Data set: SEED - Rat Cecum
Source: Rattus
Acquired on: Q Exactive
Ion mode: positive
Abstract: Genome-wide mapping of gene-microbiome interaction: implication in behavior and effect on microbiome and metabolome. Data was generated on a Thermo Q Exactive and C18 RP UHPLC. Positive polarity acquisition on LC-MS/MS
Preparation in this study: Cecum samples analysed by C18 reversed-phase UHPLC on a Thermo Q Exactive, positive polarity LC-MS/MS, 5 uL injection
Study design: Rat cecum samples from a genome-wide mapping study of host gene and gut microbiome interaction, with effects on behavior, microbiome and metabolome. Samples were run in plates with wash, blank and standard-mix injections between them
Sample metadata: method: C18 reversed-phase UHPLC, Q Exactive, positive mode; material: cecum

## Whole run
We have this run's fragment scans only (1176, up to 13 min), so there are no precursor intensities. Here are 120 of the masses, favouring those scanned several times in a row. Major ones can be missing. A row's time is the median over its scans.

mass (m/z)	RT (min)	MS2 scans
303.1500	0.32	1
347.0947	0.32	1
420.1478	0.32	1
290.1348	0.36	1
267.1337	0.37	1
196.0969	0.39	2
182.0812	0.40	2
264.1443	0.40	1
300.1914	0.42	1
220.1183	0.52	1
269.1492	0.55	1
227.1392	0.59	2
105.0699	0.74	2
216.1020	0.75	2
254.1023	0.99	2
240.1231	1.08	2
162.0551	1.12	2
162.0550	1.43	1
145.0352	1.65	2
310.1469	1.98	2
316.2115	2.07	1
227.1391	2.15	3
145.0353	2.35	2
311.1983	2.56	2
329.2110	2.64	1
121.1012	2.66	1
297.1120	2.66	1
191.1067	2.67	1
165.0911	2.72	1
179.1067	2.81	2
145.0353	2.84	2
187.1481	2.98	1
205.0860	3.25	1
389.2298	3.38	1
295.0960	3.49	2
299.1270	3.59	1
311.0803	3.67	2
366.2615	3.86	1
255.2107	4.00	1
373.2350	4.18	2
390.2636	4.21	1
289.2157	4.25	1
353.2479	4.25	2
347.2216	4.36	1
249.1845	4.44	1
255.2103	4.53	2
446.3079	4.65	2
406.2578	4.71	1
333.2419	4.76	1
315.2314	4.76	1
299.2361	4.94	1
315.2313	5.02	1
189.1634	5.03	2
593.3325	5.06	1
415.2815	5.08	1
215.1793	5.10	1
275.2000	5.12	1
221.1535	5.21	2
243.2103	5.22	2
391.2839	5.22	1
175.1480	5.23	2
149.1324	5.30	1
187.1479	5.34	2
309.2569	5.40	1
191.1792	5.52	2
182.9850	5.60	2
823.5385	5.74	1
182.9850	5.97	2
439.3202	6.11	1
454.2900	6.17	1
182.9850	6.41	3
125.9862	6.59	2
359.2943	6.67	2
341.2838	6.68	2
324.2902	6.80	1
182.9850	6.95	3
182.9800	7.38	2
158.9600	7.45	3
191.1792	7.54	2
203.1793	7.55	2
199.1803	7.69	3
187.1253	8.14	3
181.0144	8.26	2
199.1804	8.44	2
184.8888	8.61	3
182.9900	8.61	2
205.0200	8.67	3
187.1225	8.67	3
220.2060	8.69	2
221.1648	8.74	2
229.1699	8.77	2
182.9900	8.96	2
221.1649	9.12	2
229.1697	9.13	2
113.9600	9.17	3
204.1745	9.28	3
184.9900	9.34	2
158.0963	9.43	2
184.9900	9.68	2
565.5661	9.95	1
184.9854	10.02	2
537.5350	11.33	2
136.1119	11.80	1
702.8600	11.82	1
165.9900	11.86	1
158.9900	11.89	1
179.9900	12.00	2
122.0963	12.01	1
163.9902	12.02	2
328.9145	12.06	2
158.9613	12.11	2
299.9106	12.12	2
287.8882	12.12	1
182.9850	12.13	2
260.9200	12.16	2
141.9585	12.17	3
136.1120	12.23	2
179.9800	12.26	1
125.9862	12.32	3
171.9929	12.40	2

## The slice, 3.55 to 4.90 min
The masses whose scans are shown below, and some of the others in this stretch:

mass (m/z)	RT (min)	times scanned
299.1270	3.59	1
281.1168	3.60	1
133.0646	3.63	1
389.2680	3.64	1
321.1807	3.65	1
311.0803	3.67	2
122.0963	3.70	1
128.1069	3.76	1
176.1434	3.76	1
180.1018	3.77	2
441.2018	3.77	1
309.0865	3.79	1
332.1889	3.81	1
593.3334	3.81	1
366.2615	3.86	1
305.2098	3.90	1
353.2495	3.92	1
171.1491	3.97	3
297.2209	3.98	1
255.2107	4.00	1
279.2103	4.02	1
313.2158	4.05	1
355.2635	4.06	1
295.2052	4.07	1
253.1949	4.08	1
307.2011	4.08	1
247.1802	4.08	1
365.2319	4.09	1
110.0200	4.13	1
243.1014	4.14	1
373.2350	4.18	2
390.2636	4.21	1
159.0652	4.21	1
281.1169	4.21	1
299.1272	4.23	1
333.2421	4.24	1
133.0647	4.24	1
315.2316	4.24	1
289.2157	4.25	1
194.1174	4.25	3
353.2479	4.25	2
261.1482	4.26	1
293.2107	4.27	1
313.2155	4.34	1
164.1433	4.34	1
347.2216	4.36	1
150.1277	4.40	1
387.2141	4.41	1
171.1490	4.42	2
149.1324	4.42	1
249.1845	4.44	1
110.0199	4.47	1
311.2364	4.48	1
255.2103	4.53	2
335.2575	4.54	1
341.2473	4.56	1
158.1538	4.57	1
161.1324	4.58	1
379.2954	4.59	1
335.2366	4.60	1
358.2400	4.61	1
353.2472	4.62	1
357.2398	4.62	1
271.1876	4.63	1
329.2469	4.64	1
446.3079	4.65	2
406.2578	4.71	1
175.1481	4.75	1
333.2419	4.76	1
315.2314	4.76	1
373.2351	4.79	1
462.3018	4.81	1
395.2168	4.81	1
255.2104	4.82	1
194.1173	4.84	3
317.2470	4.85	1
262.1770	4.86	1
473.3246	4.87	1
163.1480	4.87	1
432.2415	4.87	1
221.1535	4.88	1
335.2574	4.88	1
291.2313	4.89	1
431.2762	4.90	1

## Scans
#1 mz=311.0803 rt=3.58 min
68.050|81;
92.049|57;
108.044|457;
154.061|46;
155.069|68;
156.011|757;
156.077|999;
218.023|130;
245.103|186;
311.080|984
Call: [M+H]+ of Sulfadimethoxine (C12H14N4O4S); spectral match. COc1cc(NS(=O)(=O)c2ccc(N)cc2)nc(OC)n1 The spectrum does not separate it from Sulfadoxine (COc1ncnc(NS(=O)(=O)c2ccc(N)cc2)c1OC). Compound class: Benzenoids > Benzene and substituted derivatives.
Peak assignments:
  m/z 311.080 C12H15N4O4S+ precursor
  m/z 245.103 C12H13N4O2+ (loss of H2O2S)
  m/z 218.023 C6H8N3O4S+ (loss of C6H7N)
  m/z 156.077 C6H10N3O2+ (loss of C6H5NO2S)
  m/z 156.011 C6H6NO2S+ (loss of C6H9N3O2)
  m/z 154.061 C6H8N3O2+ (loss of C6H7NO2S)
  m/z 108.044 C6H6NO+
  m/z 92.049 C6H6N+

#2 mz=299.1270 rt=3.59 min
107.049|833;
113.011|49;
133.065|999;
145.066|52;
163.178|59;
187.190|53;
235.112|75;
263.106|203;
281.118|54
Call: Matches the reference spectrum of Enterolactone. Formula C18H18O4, ion [M+H]+, structure O1CC(Cc2cccc(O)c2)C(Cc2cccc(O)c2)C1=O. Belongs to Furanoid lignans.
Peak assignments:
  m/z 263.106 C18H15O2+ (loss of 2 H2O)
  m/z 235.112 C17H15O+ (loss of CH2O2 + H2O)
  m/z 145.066 C10H9O+ (loss of C8H10O3)
  m/z 133.065 C9H9O+ (loss of C9H10O3)
  m/z 107.049 C7H7O+ (loss of C11H12O3)

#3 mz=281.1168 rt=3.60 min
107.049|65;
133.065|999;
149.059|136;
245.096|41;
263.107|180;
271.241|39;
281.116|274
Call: Appears at about the same time as scan 2, and the two masses fit one molecule, C18H18O4, as [M+H]+ there and [M+H-H2O]+ here. That would make the ion C18H17O3+.
Peak assignments:
  m/z 281.116 C18H17O3+ precursor
  m/z 263.107 C18H15O2+ (loss of H2O)
  m/z 245.096 C18H13O+ (loss of 2 H2O)
  m/z 149.059 C9H9O2+ (loss of C9H8O)
  m/z 133.065 C9H9O+ (loss of C9H8O2)
  m/z 107.049 C7H7O+ (loss of C11H10O2)

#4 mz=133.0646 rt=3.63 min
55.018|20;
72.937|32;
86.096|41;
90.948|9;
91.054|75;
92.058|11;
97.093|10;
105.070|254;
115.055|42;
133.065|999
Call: Level 4: C9H9O+.
Peak assignments:
  m/z 133.065 C9H9O+ precursor
  m/z 115.055 C9H7+ (loss of H2O)
  m/z 105.070 C8H9+ (loss of CO)
  m/z 91.054 C7H7+ (loss of C2H2O)
  m/z 55.018 C3H3O+ (loss of C6H6)

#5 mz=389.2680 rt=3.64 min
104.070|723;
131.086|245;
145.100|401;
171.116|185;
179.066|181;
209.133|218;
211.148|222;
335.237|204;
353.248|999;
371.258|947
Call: Likely formula C24H36O4 ([M+H]+, ion C24H37O4+). (p = 0.95). Likely class: Steroids and steroid derivatives.
Peak assignments:
  m/z 371.258 C24H35O3+ (loss of H2O)
  m/z 353.248 C24H33O2+ (loss of 2 H2O)
  m/z 335.237 C24H31O+ (loss of 3 H2O)
  m/z 211.148 C16H19+ (loss of C8H18O4)
  m/z 209.133 C16H17+
  m/z 171.116 C13H15+
  m/z 145.100 C11H13+
  m/z 131.086 C10H11+
Possible structures (probability):
  3,12-Diketocholanic acid, CC(CCC(=O)O)C1CCC2C3CCC4CC(=O)CCC4(C)C3CC(=O)C12C as [M+H]+ 0.28
  3beta-Hydroxy-11-oxo-5beta-chol-8-en-24-oic Acid, CC(CCC(=O)O)C1CCC2C3=C(C(=O)CC21C)C1(C)CCC(O)CC1CC3 as [M+H]+ 0.05
  3beta,7alpha,12alpha-Trihydroxychol-5-en-24-oic Acid, CC(CCC(=O)O)C1CCC2C3C(O)C=C4CC(O)CCC4(C)C3CC(O)C12C as [M+H-H2O]+ 0.05
  7-Ketodeoxycholic acid, CC(CCC(=O)O)C1CCC2C3C(=O)CC4CC(O)CCC4(C)C3CC(O)C12C as [M+H-H2O]+ 0.05
  3beta-Hydroxy-7-oxochol-5-en-24-oic Acid, CC(CCC(=O)O)C1CCC2C3C(=O)C=C4CC(O)CCC4(C)C3CCC12C as [M+H]+ 0.04
  none of these 0.53

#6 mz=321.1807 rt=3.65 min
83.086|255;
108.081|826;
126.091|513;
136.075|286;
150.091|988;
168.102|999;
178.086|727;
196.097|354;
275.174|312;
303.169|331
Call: Likely formula C17H24N2O4 ([M+H]+, ion C17H25N2O4+). (p = 0.91).
Peak assignments:
  m/z 303.169 C17H23N2O3+ (loss of H2O)
  m/z 196.097 C10H14NO3+ (loss of C7H11NO)
  m/z 178.086 C10H12NO2+ (loss of C7H13NO2)
  m/z 168.102 C9H14NO2+ (loss of C8H11NO2)
  m/z 150.091 C9H12NO+ (loss of C8H13NO3)
  m/z 136.075 C8H10NO+ (loss of C9H15NO3)
  m/z 126.091 C7H12NO+ (loss of C10H13NO3)
  m/z 108.081 C7H10N+
  m/z 83.086 C6H11+

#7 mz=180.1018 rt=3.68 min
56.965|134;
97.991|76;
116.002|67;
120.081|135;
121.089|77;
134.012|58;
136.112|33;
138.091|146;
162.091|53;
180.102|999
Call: Ion formula C10H14NO2+; adduct and structure open. (p = 0.99).
Peak assignments:
  m/z 180.102 C10H14NO2+ precursor
  m/z 162.091 C10H12NO+ (loss of H2O)
  m/z 138.091 C8H12NO+ (loss of C2H2O)
  m/z 136.112 C9H14N+ (loss of CO2)
  m/z 121.089 C8H11N+•
  m/z 120.081 C8H10N+ (loss of C2H4O2)

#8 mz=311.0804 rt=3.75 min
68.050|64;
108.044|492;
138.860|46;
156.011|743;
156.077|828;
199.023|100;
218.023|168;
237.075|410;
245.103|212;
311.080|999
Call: Sulfadimethoxine, C12H14N4O4S, [M+H]+, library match (level 2). SMILES c1c(NS(=O)(=O)c2ccc(N)cc2)nc(OC)nc1OC. Class: Benzenoids > Benzene and substituted derivatives.
Peak assignments:
  m/z 311.080 C12H15N4O4S+ precursor
  m/z 245.103 C12H13N4O2+ (loss of H2O2S)
  m/z 218.023 C6H8N3O4S+ (loss of C6H7N)
  m/z 156.077 C6H10N3O2+ (loss of C6H5NO2S)
  m/z 156.011 C6H6NO2S+ (loss of C6H9N3O2)
  m/z 108.044 C6H6NO+

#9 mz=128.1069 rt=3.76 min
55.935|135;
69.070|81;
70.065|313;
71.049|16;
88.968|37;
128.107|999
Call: Ion formula C7H14NO+; adduct and structure open. (p = 0.99).
Peak assignments:
  m/z 128.107 C7H14NO+ precursor
  m/z 71.049 C4H7O+ (loss of C3H7N)
  m/z 70.065 C4H8N+ (loss of C3H6O)
  m/z 69.070 C5H9+ (loss of C2H5NO)

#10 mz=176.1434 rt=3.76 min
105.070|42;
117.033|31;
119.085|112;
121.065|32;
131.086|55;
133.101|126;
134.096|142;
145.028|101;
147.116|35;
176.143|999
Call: Ion formula C12H18N+; adduct and structure open. (p = 0.93).
Peak assignments:
  m/z 176.143 C12H18N+ precursor
  m/z 147.116 C11H15+ (loss of CH3N)
  m/z 134.096 C9H12N+ (loss of C3H6)
  m/z 133.101 C10H13+ (loss of C2H5N)
  m/z 131.086 C10H11+ (loss of C2H7N)
  m/z 119.085 C9H11+ (loss of C3H7N)
  m/z 105.070 C8H9+ (loss of C4H9N)

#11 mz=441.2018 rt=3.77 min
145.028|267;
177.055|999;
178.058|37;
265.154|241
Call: Putatively Diferuloyl putrescine (C24H28N2O6, [M+H]+): COc1cc(C=CC(=O)NCCCCNC(=O)C=Cc2ccc(O)c(OC)c2)ccc1O. Compound class: Benzenoids / Phenols.
Peak assignments:
  m/z 265.154 C14H21N2O3+ (loss of C10H8O3)
  m/z 177.055 C10H9O3+ feruloyl acylium
  m/z 145.028 C9H5O2+

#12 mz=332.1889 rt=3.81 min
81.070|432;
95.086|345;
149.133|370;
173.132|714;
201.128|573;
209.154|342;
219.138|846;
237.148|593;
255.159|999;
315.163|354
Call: Ion formula C16H30NO4S+; adduct and structure open. (p = 0.90).
Peak assignments:
  m/z 315.163 C16H27O4S+ (loss of NH3)
  m/z 255.159 C14H23O4+ (loss of C2H7NS)
  m/z 237.148 C14H21O3+
  m/z 219.138 C14H19O2+
  m/z 209.154 C13H21O2+ (loss of C3H9NO2S)
  m/z 201.128 C14H17O+
  m/z 173.132 C13H17+
  m/z 149.133 C11H17+ (loss of C5H13NO4S)
  m/z 95.086 C7H11+
  m/z 81.070 C6H9+

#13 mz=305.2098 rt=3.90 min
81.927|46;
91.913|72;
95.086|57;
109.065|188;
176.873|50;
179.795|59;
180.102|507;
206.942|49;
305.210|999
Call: Ion formula C19H29O3+; adduct and structure open. A better scan would help confirm this.

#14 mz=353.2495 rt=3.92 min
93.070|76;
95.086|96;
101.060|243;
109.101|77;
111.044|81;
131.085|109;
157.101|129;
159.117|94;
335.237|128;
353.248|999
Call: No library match. No confident formula. By mass alone: 159.117 C12H15+, 131.085 C10H11+, 111.044 C6H7O2+, 109.101 C8H13+, 101.060 C5H9O2+, 95.086 C7H11+, 93.070 C7H9+.

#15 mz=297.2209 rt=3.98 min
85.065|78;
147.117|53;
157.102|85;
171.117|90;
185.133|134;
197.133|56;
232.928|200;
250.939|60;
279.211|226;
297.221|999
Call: Ion formula C21H29O+; adduct and structure open. A better scan would help confirm this. (p = 0.92).
Peak assignments:
  m/z 297.221 C21H29O+ precursor
  m/z 279.211 C21H27+ (loss of H2O)
  m/z 197.133 C15H17+ (loss of C6H12O)
  m/z 185.133 C14H17+ (loss of C7H12O)
  m/z 171.117 C13H15+ (loss of C8H14O)
  m/z 157.102 C12H13+ (loss of C9H16O)
  m/z 147.117 C11H15+ (loss of C10H14O)
  m/z 85.065 C5H9O+
Possible structures (probability):
  Alfaxalone, CC(=O)C1CCC2C3CCC4CC(O)CCC4(C)C3C(=O)CC12C as [M+H-2H2O]+ 0.21
  CC(O)C1CCC2C3=CC=C4CC(O)CC(O)C4(C)C3CCC21C as [M+H-2H2O]+ 0.14
  CC(O)C1=CCC2C3CC=C4C(O)C(O)CCC4(C)C3CCC12C as [M+H-2H2O]+ 0.07
  16-Dehydropregnenolone, CC(=O)C1=CCC2C3CC=C4CC(O)CCC4(C)C3CCC12C as [M+H-H2O]+ 0.06
  CC(=O)C1CCC2C3=CC=C4C=CCCC4(C)C3CCC12C as [M+H]+ 0.05
  none of these 0.47

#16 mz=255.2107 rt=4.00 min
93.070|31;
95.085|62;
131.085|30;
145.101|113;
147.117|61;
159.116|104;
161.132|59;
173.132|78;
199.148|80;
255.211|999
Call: Ion formula C19H27+; adduct and structure open. (p = 1.00).
Peak assignments:
  m/z 255.211 C19H27+ precursor
  m/z 199.148 C15H19+ (loss of C4H8)
  m/z 173.132 C13H17+ (loss of C6H10)
  m/z 161.132 C12H17+ (loss of C7H10)
  m/z 159.116 C12H15+ (loss of C7H12)
  m/z 147.117 C11H15+ (loss of C8H12)
  m/z 145.101 C11H13+ (loss of C8H14)
  m/z 131.085 C10H11+ (loss of C9H16)
  m/z 95.085 C7H11+ (loss of C12H16)
  m/z 93.070 C7H9+ (loss of C12H18)

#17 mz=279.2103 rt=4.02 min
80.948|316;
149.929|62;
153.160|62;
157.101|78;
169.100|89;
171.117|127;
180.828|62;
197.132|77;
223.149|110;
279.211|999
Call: Best ion formula, uncertain: C21H27+. A better scan would help confirm this.

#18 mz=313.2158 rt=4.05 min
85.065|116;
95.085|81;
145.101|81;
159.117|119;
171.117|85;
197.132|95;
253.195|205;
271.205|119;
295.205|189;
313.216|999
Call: Ion formula C21H29O2+; adduct and structure open. (p = 1.00).
Peak assignments:
  m/z 313.216 C21H29O2+ precursor
  m/z 295.205 C21H27O+ (loss of H2O)
  m/z 271.205 C19H27O+ (loss of C2H2O)
  m/z 253.195 C19H25+ (loss of C2H4O2)
  m/z 197.132 C15H17+ (loss of C6H12O2)
  m/z 171.117 C13H15+ (loss of C8H14O2)
  m/z 159.117 C12H15+ (loss of C9H14O2)
  m/z 145.101 C11H13+ (loss of C10H16O2)
  m/z 95.085 C7H11+
  m/z 85.065 C5H9O+

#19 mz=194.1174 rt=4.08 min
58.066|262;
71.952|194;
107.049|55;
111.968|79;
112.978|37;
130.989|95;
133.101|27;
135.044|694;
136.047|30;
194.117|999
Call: Likely formula C11H16NO2 ([M]+, ion C11H16NO2+). (p = 0.81).
Peak assignments:
  m/z 194.117 C11H16NO2+ precursor
  m/z 135.044 C8H7O2+ (loss of C3H9N)
  m/z 107.049 C7H7O+ (loss of C4H9NO)
  m/z 58.066 C3H8N+ (loss of C8H8O2)
Possible structures for C11H16NO2 [M]+ (probability):
  (4-carboxyphenyl)methyl-trimethylazanium, C[N+](C)(C)Cc1ccc(C(=O)O)cc1 0.48
  (3-carboxyphenyl)methyl-trimethylazanium, C[N+](C)(C)Cc1cccc(C(=O)O)c1 0.03
  none of these 0.49

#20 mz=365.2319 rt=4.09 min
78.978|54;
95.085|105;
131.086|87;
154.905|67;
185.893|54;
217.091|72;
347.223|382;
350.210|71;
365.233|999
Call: Ion formula C21H33O5+; adduct and structure open.

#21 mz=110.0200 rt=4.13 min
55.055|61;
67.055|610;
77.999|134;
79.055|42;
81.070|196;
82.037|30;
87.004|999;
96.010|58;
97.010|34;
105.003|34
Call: Likely inorganic or metal-containing ion. A better scan would help confirm this. (p = 0.90)

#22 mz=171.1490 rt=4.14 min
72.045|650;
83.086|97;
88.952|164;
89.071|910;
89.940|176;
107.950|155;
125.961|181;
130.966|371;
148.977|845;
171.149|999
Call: Tentatively 3-Cyclohexyl-1,1-dimethylurea, CN(C)C(=O)NC1CCCCC1 (C9H18N2O, [M+H]+).

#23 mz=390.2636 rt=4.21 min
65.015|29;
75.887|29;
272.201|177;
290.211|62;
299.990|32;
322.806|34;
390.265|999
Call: Best ion formula, uncertain: C23H36NO4+. (p = 0.86).
Peak assignments:
  m/z 390.265 C23H36NO4+ precursor
  m/z 290.211 C18H28NO2+ (loss of C5H8O2)
  m/z 272.201 C18H26NO+ (loss of C5H10O3)
Possible structures for C23H35NO4 [M+H]+ (probability):
  CCCCCCC1CC(C(=O)OCC)(C(=O)OCC)Cc2ncc(CC)cc21 0.09
  CC(C)(C)OC(=O)N1CC2C3CC(=O)CC3(C)CCC2C2(C)CCC(O)C=C12 0.03
  none of these 0.88

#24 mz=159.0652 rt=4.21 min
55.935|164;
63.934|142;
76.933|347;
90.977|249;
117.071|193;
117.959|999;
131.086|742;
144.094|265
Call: Best ion formula, uncertain: C7H11O4+. A better scan would help confirm this.

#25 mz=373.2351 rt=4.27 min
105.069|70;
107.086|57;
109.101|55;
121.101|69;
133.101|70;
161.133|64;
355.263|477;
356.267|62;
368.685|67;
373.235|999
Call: Best ion formula, uncertain: C21H34NaO4+.

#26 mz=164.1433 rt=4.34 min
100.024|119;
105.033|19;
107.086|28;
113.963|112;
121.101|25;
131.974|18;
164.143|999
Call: Ion formula C11H18N+; adduct and structure open. A better scan would help confirm this.

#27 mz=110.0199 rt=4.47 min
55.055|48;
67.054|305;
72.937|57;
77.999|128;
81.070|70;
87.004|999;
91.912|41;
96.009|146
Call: Likely inorganic or metal-containing ion. A better scan would help confirm this. (p = 0.90)

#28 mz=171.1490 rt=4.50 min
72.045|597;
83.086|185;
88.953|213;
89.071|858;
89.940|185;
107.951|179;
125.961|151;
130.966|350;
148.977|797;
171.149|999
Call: Tentatively 3-Cyclohexyl-1,1-dimethylurea, CN(C)C(=O)NC1CCCCC1 (C9H18N2O, [M+H]+).

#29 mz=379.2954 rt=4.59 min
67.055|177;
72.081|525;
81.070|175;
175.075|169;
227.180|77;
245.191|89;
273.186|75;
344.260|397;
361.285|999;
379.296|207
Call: Likely formula C22H38N2O3 ([M+H]+, ion C22H39N2O3+). (p = 0.89).
Peak assignments:
  m/z 379.296 C22H39N2O3+ precursor
  m/z 361.285 C22H37N2O2+ (loss of H2O)
  m/z 245.191 C17H25O+ (loss of C5H14N2O2)
  m/z 175.075 C11H11O2+
  m/z 81.070 C6H9+
  m/z 72.081 C4H10N+
  m/z 67.055 C5H7+

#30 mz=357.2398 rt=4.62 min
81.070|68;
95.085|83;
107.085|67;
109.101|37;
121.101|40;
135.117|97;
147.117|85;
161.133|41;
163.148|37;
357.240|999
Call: Best ion formula, uncertain: C21H34NaO3+. A better scan would help confirm this. (p = 0.69).
Peak assignments:
  m/z 357.240 C21H34NaO3+ precursor
  m/z 163.148 C12H19+ (loss of C9H15NaO3)
  m/z 161.133 C12H17+ (loss of C9H17NaO3)
  m/z 147.117 C11H15+
  m/z 135.117 C10H15+
  m/z 121.101 C9H13+
  m/z 109.101 C8H13+
  m/z 107.085 C8H11+
  m/z 95.085 C7H11+
  m/z 81.070 C6H9+
Possible structures for C21H34O3 [M+Na]+ (probability):
  CC(=O)C1CCC2C3CC(O)C4CC(O)CCC4(C)C3CCC12C 0.11
  5alpha-pregnan-3alpha,11beta-diol-20-one, CC(=O)C1CCC2C3CCC4CC(O)CCC4(C)C3C(O)CC12C 0.04
  CC(=O)C1(O)CCC2C3CCC4CC(O)CCC4(C)C3CCC21C 0.03
  none of these 0.82

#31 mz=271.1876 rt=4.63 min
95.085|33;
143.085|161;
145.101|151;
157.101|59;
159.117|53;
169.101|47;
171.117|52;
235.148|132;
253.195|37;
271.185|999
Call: Likely inorganic or metal-containing ion. A better scan would help confirm this. (p = 0.78)

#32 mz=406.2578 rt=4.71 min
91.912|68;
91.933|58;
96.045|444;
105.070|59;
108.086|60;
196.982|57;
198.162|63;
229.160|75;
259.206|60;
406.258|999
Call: Ion formula C23H36NO5+; adduct and structure open. A better scan would help confirm this. (p = 0.96).
Peak assignments:
  m/z 406.258 C23H36NO5+ precursor
  m/z 259.206 C18H27O+ (loss of C5H9NO4)
  m/z 105.070 C8H9+
  m/z 96.045 C5H6NO+

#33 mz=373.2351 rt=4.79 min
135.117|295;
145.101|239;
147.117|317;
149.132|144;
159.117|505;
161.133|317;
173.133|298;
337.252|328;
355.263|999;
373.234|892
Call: Best ion formula, uncertain: C21H34NaO4+. (p = 0.50).
Peak assignments:
  m/z 373.234 C21H34NaO4+ precursor
  m/z 173.133 C13H17+
  m/z 161.133 C12H17+
  m/z 159.117 C12H15+
  m/z 149.132 C11H17+
  m/z 147.117 C11H15+
  m/z 145.101 C11H13+
  m/z 135.117 C10H15+
Possible structures for C21H34O4 [M+Na]+ (probability):
  Tetrahydrocorticosterone, CC12CC(O)C3C(CCC4CC(O)CCC43C)C1CCC2C(=O)CO 0.38
  none of these 0.62

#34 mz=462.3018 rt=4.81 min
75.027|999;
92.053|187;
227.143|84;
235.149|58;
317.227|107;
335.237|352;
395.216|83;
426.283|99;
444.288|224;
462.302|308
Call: Tentatively CSCCNC(=O)CCC(C)C1CCC2C3C(=O)CC4CC(O)CCC4(C)C3CC(O)C12C (C27H45NO4S, [M+H-H2O]+). (p = 0.58).
Peak assignments:
  m/z 462.302 C27H44NO3S+ precursor
  m/z 426.283 C27H40NOS+ (loss of 2 H2O)
  m/z 335.237 C24H31O+
  m/z 317.227 C24H29+
  m/z 227.143 C16H19O+
  m/z 92.053 C3H10NS+
  m/z 75.027 C3H7S+
Possible structures for C27H45NO4S [M+H-H2O]+ (probability):
  CSCCNC(=O)CCC(C)C1CCC2C3C(=O)CC4CC(O)CCC4(C)C3CC(O)C12C 0.58
  none of these 0.42

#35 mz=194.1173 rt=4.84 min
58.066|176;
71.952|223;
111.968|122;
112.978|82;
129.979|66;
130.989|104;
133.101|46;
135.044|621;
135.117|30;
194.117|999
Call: Likely formula C11H16NO2 ([M]+, ion C11H16NO2+). (p = 0.81).
Peak assignments:
  m/z 194.117 C11H16NO2+ precursor
  m/z 135.117 C10H15+ (loss of CHNO2)
  m/z 135.044 C8H7O2+ (loss of C3H9N)
  m/z 133.101 C10H13+ (loss of CH3NO2)
  m/z 58.066 C3H8N+ (loss of C8H8O2)
Possible structures for C11H16NO2 [M]+ (probability):
  (4-carboxyphenyl)methyl-trimethylazanium, C[N+](C)(C)Cc1ccc(C(=O)O)cc1 0.48
  (3-carboxyphenyl)methyl-trimethylazanium, C[N+](C)(C)Cc1cccc(C(=O)O)c1 0.03
  none of these 0.49

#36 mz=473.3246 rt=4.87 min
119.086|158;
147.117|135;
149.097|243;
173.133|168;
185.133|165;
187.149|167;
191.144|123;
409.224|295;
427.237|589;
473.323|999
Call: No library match. No confident formula. By mass alone: 149.097 C10H13O+, 147.117 C11H15+, 119.086 C9H11+.

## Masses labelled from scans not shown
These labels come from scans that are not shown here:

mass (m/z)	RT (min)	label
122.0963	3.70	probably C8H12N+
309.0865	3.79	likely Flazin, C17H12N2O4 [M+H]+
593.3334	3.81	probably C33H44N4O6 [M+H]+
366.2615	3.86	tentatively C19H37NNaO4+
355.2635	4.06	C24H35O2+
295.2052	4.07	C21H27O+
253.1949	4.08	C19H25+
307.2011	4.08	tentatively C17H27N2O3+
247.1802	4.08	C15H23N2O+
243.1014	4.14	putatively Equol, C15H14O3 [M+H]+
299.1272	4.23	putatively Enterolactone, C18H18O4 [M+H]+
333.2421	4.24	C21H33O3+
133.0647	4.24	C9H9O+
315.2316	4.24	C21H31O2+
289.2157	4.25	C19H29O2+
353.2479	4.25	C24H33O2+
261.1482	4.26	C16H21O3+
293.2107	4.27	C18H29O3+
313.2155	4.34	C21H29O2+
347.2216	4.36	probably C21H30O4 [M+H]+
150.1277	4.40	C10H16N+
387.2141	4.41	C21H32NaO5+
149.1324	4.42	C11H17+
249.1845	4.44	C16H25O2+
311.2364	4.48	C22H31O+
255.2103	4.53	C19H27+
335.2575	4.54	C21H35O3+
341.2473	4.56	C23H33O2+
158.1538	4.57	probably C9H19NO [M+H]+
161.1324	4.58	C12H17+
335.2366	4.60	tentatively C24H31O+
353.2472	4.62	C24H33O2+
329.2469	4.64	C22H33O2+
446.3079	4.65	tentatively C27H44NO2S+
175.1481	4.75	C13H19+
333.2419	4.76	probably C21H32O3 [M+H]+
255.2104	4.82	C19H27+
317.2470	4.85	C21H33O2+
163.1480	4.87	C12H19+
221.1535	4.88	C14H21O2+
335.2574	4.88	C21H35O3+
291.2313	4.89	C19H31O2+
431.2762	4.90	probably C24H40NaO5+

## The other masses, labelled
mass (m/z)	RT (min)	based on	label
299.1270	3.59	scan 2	putatively Enterolactone, C18H18O4 [M+H]+
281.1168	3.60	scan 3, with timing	probably [M+H-H2O]+ of the molecule that gives 299.1270 (putatively Enterolactone)
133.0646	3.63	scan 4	C9H9O+
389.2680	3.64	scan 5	probably C24H36O4 [M+H]+
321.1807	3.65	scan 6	probably C17H24N2O4 [M+H]+
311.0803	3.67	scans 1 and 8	putatively Sulfadimethoxine or an isomer, C12H14N4O4S [M+H]+, often an added standard
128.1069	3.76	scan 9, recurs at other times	C7H14NO+ (perhaps background, or a peak's tail)
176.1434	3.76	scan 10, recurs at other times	C12H18N+ (perhaps background, or a peak's tail)
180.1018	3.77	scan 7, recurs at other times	C10H14NO2+ (perhaps background, or a peak's tail)
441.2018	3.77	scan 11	putatively Diferuloyl putrescine, C24H28N2O6 [M+H]+
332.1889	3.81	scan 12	C16H30NO4S+
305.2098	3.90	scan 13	probably C19H29O3+
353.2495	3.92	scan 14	no label
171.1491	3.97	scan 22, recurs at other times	tentatively 3-Cyclohexyl-1,1-dimethylurea, C9H18N2O [M+H]+ (perhaps background, or a peak's tail)
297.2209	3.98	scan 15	probably C21H29O+
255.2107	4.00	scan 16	C19H27+
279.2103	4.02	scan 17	tentatively C21H27+
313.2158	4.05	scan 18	C21H29O2+
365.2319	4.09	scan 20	probably C21H33O5+
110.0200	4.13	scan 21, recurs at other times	probably an inorganic or metal-containing ion (perhaps background, or a peak's tail)
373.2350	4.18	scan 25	tentatively C21H34NaO4+
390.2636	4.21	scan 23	tentatively C23H36NO4+
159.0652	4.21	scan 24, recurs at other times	tentatively C7H11O4+ (perhaps background, or a peak's tail)
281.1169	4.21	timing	probably [M+H-H2O]+ of the molecule that gives 299.1272 (putatively Enterolactone)
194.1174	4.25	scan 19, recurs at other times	probably C11H16NO2 [M]+ (perhaps background, or a peak's tail)
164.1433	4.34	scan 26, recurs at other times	probably C11H18N+ (perhaps background, or a peak's tail)
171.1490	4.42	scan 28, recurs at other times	tentatively 3-Cyclohexyl-1,1-dimethylurea, C9H18N2O [M+H]+ (perhaps background, or a peak's tail)
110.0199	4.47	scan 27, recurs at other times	probably an inorganic or metal-containing ion (perhaps background, or a peak's tail)
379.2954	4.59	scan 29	probably C22H38N2O3 [M+H]+
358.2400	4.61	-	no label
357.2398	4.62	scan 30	tentatively C21H34NaO3+
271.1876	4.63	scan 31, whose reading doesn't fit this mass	no label
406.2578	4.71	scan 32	probably C23H36NO5+
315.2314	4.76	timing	probably [M+H-H2O]+ of the molecule that gives 333.2419 (C21H32O3)
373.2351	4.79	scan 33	tentatively C21H34NaO4+
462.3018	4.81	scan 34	tentatively CSCCNC(=O)CCC(C)C1CCC2C3C(=O)CC4CC(O)CCC4(C)C3CC(O)C12C, C27H45NO4S [M+H-H2O]+
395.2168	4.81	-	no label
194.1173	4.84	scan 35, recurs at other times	probably C11H16NO2 [M]+ (perhaps background, or a peak's tail)
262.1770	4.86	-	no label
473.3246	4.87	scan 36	no label
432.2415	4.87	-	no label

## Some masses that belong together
- At 3.59 min, 2 masses probably come from one molecule, putatively Enterolactone (C18H18O4): 299.1270 [M+H]+ and 281.1168 [M+H-H2O]+.
- At 4.23 min, 2 masses probably come from one molecule, putatively Enterolactone (C18H18O4): 299.1272 [M+H]+ and 281.1169 [M+H-H2O]+.
- At 4.76 min, 2 masses probably come from one molecule, C21H32O3: 333.2419 [M+H]+ and 315.2314 [M+H-H2O]+.